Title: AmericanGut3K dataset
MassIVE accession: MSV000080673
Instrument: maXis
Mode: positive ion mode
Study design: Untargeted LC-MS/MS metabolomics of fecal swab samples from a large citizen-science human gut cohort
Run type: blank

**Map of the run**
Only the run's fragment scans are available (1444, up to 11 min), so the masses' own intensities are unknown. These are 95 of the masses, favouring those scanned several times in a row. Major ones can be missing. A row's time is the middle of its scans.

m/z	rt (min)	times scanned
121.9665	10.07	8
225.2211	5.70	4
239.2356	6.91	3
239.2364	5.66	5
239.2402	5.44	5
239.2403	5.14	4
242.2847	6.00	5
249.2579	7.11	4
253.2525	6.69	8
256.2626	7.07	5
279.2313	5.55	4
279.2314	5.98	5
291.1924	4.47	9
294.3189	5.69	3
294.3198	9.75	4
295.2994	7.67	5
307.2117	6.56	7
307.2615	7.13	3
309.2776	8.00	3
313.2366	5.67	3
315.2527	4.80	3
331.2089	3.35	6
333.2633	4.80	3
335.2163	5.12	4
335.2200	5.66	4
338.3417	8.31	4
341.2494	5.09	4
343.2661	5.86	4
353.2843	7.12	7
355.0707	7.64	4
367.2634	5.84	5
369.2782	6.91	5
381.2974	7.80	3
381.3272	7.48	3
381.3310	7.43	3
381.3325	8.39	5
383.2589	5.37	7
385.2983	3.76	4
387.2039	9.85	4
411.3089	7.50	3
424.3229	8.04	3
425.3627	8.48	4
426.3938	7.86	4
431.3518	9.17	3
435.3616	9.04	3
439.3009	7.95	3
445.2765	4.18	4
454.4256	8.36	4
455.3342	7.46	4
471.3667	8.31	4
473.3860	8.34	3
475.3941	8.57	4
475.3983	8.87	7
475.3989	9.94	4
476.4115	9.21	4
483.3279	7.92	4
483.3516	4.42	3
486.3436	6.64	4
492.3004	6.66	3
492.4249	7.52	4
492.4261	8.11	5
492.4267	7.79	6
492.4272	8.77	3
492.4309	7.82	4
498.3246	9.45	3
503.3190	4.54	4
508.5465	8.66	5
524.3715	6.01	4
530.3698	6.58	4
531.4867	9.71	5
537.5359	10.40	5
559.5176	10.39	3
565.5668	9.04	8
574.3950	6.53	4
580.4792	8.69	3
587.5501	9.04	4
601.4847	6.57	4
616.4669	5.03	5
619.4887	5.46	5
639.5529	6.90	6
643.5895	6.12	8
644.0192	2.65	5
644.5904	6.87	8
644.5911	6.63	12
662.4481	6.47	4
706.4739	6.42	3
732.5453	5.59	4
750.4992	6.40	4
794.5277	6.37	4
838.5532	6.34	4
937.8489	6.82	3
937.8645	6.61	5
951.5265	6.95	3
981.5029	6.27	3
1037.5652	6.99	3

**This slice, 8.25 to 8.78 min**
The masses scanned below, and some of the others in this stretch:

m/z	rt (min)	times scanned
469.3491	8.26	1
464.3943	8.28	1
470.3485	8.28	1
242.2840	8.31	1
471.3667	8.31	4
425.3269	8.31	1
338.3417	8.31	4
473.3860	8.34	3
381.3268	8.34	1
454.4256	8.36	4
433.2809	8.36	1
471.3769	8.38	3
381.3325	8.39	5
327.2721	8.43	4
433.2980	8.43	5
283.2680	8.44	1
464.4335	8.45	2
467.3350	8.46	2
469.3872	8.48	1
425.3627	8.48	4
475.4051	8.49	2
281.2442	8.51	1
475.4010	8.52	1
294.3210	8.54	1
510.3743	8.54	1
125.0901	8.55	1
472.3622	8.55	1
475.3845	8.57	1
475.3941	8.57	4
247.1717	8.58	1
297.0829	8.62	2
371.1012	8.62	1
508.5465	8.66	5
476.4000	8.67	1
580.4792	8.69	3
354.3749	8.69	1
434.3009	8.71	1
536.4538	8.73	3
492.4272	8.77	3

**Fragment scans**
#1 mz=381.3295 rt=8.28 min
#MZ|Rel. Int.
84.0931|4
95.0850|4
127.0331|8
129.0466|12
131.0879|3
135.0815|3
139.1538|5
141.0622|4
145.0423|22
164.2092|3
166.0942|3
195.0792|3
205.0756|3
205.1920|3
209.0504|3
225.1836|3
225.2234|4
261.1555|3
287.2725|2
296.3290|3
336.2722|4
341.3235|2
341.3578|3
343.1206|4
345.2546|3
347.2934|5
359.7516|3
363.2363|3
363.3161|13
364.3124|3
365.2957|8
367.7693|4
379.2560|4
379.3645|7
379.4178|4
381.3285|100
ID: Precursor loses C2H7N to 336.2722. Fragments with one fitting formula: 95.0850 C7H11+.

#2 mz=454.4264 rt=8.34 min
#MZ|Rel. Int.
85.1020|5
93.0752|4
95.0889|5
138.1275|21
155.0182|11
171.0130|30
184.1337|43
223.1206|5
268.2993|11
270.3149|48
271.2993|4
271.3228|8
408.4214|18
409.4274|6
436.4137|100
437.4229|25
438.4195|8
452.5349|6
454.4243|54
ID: Tentatively 10-(octadecylamino)-10-oxodecanoic acid, CCCCCCCCCCCCCCCCCCNC(=O)CCCCCCCCC(=O)O or a related isomer (C28H55NO3, [M+H]+). Estimated probability 0.63. Class: Fatty Acyls.
Peaks: m/z 85.1020 C6H13+ | m/z 138.1275 C9H16N+ | m/z 184.1337 C10H18NO2+ | m/z 268.2993 C18H38N+ | m/z 270.3149 C18H40N+ | m/z 271.2993 C18H39O+ | m/z 408.4214 C27H54NO+ loss of CH2O2 | m/z 436.4137 C28H54NO2+ loss of H2O | m/z 454.4243 C28H56NO3+ (precursor)

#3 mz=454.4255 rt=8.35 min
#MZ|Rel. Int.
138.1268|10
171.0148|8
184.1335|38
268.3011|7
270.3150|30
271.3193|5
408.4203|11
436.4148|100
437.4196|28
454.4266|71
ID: Tentatively 10-(octadecylamino)-10-oxodecanoic acid, CCCCCCCCCCCCCCCCCCNC(=O)CCCCCCCCC(=O)O or a related isomer (C28H55NO3, [M+H]+). Estimated probability 0.66. Class: Fatty Acyls.
Peaks: m/z 138.1268 C9H16N+ | m/z 184.1335 C10H18NO2+ | m/z 268.3011 C18H38N+ | m/z 270.3150 C18H40N+ | m/z 408.4203 C27H54NO+ loss of CH2O2 | m/z 436.4148 C28H54NO2+ loss of H2O | m/z 454.4266 C28H56NO3+ (precursor)

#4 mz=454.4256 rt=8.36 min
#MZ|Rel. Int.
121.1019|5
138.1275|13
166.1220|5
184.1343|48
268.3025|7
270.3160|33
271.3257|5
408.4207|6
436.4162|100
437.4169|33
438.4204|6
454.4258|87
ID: Ion C28H56NO3+, likely [M+H]+ of C28H55NO3; structure open. A better scan would help confirm this. Estimated probability 0.72.
Possible structures for C28H55NO3 [M+H]+ (probability): 10-(octadecylamino)-10-oxodecanoic acid, CCCCCCCCCCCCCCCCCCNC(=O)CCCCCCCCC(=O)O (0.18) | none of these (0.82)
Peaks: m/z 121.1019 C9H13+ | m/z 138.1275 C9H16N+ | m/z 166.1220 C10H16NO+ | m/z 270.3160 C18H40N+ | m/z 408.4207 C27H54NO+ loss of CH2O2 | m/z 436.4162 C28H54NO2+ loss of H2O | m/z 454.4258 C28H56NO3+ (precursor)

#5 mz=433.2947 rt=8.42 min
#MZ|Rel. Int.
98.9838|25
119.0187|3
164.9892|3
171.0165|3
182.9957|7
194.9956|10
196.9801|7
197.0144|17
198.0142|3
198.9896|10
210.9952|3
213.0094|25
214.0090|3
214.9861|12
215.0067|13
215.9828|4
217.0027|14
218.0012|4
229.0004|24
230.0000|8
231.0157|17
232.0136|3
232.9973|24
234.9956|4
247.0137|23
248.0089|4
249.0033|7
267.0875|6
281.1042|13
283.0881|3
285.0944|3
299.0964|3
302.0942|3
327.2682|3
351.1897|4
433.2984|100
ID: No confident match or formula.

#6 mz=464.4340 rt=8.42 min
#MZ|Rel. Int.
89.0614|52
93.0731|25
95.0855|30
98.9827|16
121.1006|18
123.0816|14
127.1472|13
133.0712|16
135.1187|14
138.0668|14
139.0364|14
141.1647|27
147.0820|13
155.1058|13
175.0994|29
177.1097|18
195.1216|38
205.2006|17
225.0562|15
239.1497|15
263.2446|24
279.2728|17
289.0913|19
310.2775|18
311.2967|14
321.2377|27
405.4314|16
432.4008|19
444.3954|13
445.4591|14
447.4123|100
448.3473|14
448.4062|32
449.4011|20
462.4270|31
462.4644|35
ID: Fragments with one fitting formula: 127.1472 C9H19+, 121.1006 C9H13+, 95.0855 C7H11+.

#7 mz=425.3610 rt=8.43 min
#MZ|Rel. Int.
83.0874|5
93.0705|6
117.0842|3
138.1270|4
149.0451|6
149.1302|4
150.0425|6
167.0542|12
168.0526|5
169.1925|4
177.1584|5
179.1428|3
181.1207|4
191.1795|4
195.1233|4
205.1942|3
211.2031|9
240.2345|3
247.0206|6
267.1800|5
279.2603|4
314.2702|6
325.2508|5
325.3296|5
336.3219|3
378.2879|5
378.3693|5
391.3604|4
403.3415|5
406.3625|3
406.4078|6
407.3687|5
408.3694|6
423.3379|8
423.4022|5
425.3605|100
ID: Fragments with one fitting formula: 138.1270 C9H16N+, 93.0705 C7H9+.

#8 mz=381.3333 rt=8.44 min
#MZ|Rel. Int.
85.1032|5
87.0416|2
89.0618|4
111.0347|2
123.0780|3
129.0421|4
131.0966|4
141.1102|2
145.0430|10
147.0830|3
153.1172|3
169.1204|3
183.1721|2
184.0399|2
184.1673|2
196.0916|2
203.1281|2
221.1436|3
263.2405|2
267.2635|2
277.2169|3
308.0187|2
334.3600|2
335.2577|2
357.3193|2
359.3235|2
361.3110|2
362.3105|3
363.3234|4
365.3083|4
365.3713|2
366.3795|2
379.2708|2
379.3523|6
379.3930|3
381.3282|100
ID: Precursor loses H2O to 363.3234.

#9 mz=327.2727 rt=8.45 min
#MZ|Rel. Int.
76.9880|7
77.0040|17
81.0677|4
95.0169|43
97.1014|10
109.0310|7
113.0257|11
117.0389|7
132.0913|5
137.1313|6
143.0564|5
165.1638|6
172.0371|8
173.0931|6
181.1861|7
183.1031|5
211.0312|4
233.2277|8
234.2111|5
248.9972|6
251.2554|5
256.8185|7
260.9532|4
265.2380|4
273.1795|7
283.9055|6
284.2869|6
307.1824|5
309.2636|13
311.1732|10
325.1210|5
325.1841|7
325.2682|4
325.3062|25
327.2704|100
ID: Fragments with one fitting formula: 165.1638 C12H21+, 97.1014 C7H13+.

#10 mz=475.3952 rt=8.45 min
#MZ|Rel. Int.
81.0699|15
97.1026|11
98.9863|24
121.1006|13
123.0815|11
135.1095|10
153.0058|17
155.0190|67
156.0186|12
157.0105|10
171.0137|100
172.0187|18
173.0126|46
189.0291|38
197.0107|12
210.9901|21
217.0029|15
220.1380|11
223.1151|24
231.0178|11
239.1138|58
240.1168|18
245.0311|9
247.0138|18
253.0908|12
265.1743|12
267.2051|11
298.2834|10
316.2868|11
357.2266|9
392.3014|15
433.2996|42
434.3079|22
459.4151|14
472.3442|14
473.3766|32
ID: Fragments with one fitting formula: 121.1006 C9H13+, 81.0699 C6H9+.

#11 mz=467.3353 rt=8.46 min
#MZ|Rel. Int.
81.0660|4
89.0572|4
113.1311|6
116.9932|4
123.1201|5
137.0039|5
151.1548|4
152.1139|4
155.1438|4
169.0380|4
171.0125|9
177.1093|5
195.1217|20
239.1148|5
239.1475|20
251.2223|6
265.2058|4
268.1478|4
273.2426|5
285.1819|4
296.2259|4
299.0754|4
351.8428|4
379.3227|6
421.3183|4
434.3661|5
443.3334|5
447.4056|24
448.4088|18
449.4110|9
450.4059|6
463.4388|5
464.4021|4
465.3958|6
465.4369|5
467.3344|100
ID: Best ion formula, uncertain: C27H47O6+. A better scan would help confirm this.

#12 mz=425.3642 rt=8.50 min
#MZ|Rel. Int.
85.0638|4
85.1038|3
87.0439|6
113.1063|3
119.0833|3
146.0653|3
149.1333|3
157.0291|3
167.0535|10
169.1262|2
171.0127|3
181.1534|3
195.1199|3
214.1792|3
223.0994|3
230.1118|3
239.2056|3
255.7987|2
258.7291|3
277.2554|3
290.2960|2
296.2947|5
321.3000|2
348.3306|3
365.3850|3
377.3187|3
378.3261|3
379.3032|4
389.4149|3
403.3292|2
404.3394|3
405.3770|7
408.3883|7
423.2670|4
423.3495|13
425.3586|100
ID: Best ion formula, uncertain: C26H49O4+. A better scan would help confirm this.

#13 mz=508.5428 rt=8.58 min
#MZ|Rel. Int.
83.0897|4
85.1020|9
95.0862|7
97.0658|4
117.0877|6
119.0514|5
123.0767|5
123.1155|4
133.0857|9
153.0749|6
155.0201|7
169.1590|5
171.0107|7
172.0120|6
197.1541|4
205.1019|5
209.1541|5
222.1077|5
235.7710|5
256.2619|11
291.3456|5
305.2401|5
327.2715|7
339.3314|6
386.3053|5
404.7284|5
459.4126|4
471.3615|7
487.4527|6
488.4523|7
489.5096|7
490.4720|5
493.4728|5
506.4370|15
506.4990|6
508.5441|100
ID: Best ion formula, uncertain: C34H70NO+. A better scan would help confirm this.

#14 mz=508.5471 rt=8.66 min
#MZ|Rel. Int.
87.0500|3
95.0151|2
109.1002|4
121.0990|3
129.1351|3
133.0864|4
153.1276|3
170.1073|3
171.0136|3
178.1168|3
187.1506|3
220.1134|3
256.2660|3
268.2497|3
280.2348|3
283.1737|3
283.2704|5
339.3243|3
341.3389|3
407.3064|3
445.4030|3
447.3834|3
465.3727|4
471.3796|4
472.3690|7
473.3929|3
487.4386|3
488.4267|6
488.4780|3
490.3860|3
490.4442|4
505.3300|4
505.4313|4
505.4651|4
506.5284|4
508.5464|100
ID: Best ion formula, uncertain: C34H70NO+. A better scan would help confirm this.

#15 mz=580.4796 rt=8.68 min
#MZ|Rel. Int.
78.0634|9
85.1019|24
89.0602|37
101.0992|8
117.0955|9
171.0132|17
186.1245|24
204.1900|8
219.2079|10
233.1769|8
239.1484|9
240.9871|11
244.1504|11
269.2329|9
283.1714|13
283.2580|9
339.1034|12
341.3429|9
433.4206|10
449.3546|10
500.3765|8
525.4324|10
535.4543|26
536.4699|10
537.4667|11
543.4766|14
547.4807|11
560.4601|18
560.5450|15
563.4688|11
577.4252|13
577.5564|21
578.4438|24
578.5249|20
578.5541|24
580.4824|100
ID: Fragments with one fitting formula: 89.0602 C4H9O2+, 85.1019 C6H13+. Commonly read as 89.0602 (polyethylene glycol unit), though other structures fit. Formula candidates: C31H66NO8+ 0.09.

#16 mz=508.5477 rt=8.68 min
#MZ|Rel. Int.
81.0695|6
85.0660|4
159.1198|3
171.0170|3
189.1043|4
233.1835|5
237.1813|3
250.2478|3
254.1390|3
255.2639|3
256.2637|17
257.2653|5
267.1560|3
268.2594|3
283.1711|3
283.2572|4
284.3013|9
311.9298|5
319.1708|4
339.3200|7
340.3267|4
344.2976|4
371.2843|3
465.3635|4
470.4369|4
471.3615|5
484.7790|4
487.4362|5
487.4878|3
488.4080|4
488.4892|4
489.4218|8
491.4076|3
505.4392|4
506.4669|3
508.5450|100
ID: Best ion formula, uncertain: C34H70NO+. A better scan would help confirm this.

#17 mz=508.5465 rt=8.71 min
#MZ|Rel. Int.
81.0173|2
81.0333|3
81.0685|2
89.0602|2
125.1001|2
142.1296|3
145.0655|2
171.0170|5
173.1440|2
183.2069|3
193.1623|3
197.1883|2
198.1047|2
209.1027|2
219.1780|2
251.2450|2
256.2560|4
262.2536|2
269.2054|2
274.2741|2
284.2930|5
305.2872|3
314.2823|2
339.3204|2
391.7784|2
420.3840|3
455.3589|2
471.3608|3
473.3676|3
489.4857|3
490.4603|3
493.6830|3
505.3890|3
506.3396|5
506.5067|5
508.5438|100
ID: Best ion formula, uncertain: C34H70NO+. A better scan would help confirm this.

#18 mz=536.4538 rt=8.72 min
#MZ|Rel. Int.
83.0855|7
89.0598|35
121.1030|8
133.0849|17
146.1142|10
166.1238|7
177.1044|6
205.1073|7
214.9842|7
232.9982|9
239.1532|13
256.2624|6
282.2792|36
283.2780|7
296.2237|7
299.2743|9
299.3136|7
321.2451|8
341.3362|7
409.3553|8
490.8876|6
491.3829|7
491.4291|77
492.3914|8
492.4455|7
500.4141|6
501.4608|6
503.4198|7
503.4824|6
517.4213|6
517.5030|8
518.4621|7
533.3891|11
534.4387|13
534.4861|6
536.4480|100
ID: Best ion formula, uncertain: C29H62NO7+. A better scan would help confirm this. Estimated probability 0.84.
Peaks: m/z 83.0855 C6H11+ | m/z 205.1073 C9H17O5+ | m/z 256.2624 C16H34NO+ | m/z 282.2792 C18H36NO+ | m/z 491.4291 C28H59O6+ loss of CH3NO | m/z 492.3914 C26H54NO7+ loss of C3H8 | m/z 536.4480 C29H62NO7+ (precursor)

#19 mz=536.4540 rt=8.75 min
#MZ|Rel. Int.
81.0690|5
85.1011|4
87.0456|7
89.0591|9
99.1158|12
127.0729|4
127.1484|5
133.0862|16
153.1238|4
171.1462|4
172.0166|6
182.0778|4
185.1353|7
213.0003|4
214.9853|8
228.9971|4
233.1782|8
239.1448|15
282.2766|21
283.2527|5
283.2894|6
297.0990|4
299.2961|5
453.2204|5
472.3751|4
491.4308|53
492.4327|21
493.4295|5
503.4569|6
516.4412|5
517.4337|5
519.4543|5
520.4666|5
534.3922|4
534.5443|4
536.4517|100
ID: Precursor loses CH3NO to 491.4308. Fragments with one fitting formula: 133.0862 C6H13O3+, 127.1484 C9H19+, 99.1158 C7H15+, 89.0591 C4H9O2+, 85.1011 C6H13+, 81.0690 C6H9+. Commonly read as 133.0862 (polyethylene glycol unit), 89.0591 (polyethylene glycol unit), though other structures fit.

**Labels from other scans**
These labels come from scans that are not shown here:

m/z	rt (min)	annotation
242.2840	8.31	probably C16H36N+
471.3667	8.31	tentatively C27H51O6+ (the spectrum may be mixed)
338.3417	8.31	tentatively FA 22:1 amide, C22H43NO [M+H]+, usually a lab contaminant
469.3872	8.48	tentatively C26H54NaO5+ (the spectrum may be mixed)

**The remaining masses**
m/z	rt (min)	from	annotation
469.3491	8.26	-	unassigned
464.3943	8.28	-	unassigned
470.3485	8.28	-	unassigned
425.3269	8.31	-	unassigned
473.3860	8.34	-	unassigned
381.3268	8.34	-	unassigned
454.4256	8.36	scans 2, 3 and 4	tentatively 10-(octadecylamino)-10-oxodecanoic acid or an isomer, C28H55NO3 [M+H]+, usually a lab contaminant
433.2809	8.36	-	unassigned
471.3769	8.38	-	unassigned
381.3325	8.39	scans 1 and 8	unassigned
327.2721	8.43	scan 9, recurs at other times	unassigned (perhaps background, or a peak's tail)
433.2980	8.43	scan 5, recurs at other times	unassigned (perhaps background, or a peak's tail)
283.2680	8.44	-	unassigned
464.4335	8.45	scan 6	unassigned
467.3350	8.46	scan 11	tentatively C27H47O6+
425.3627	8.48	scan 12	tentatively C26H49O4+
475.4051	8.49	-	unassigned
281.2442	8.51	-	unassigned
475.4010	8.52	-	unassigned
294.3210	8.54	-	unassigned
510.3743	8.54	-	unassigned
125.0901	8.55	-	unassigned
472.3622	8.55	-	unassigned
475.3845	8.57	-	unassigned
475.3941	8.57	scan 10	unassigned
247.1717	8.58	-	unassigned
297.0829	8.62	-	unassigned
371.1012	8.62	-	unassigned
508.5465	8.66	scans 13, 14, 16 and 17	tentatively C34H70NO+
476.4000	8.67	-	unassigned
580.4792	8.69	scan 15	unassigned
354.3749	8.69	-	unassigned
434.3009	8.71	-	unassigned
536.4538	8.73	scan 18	tentatively C29H62NO7+
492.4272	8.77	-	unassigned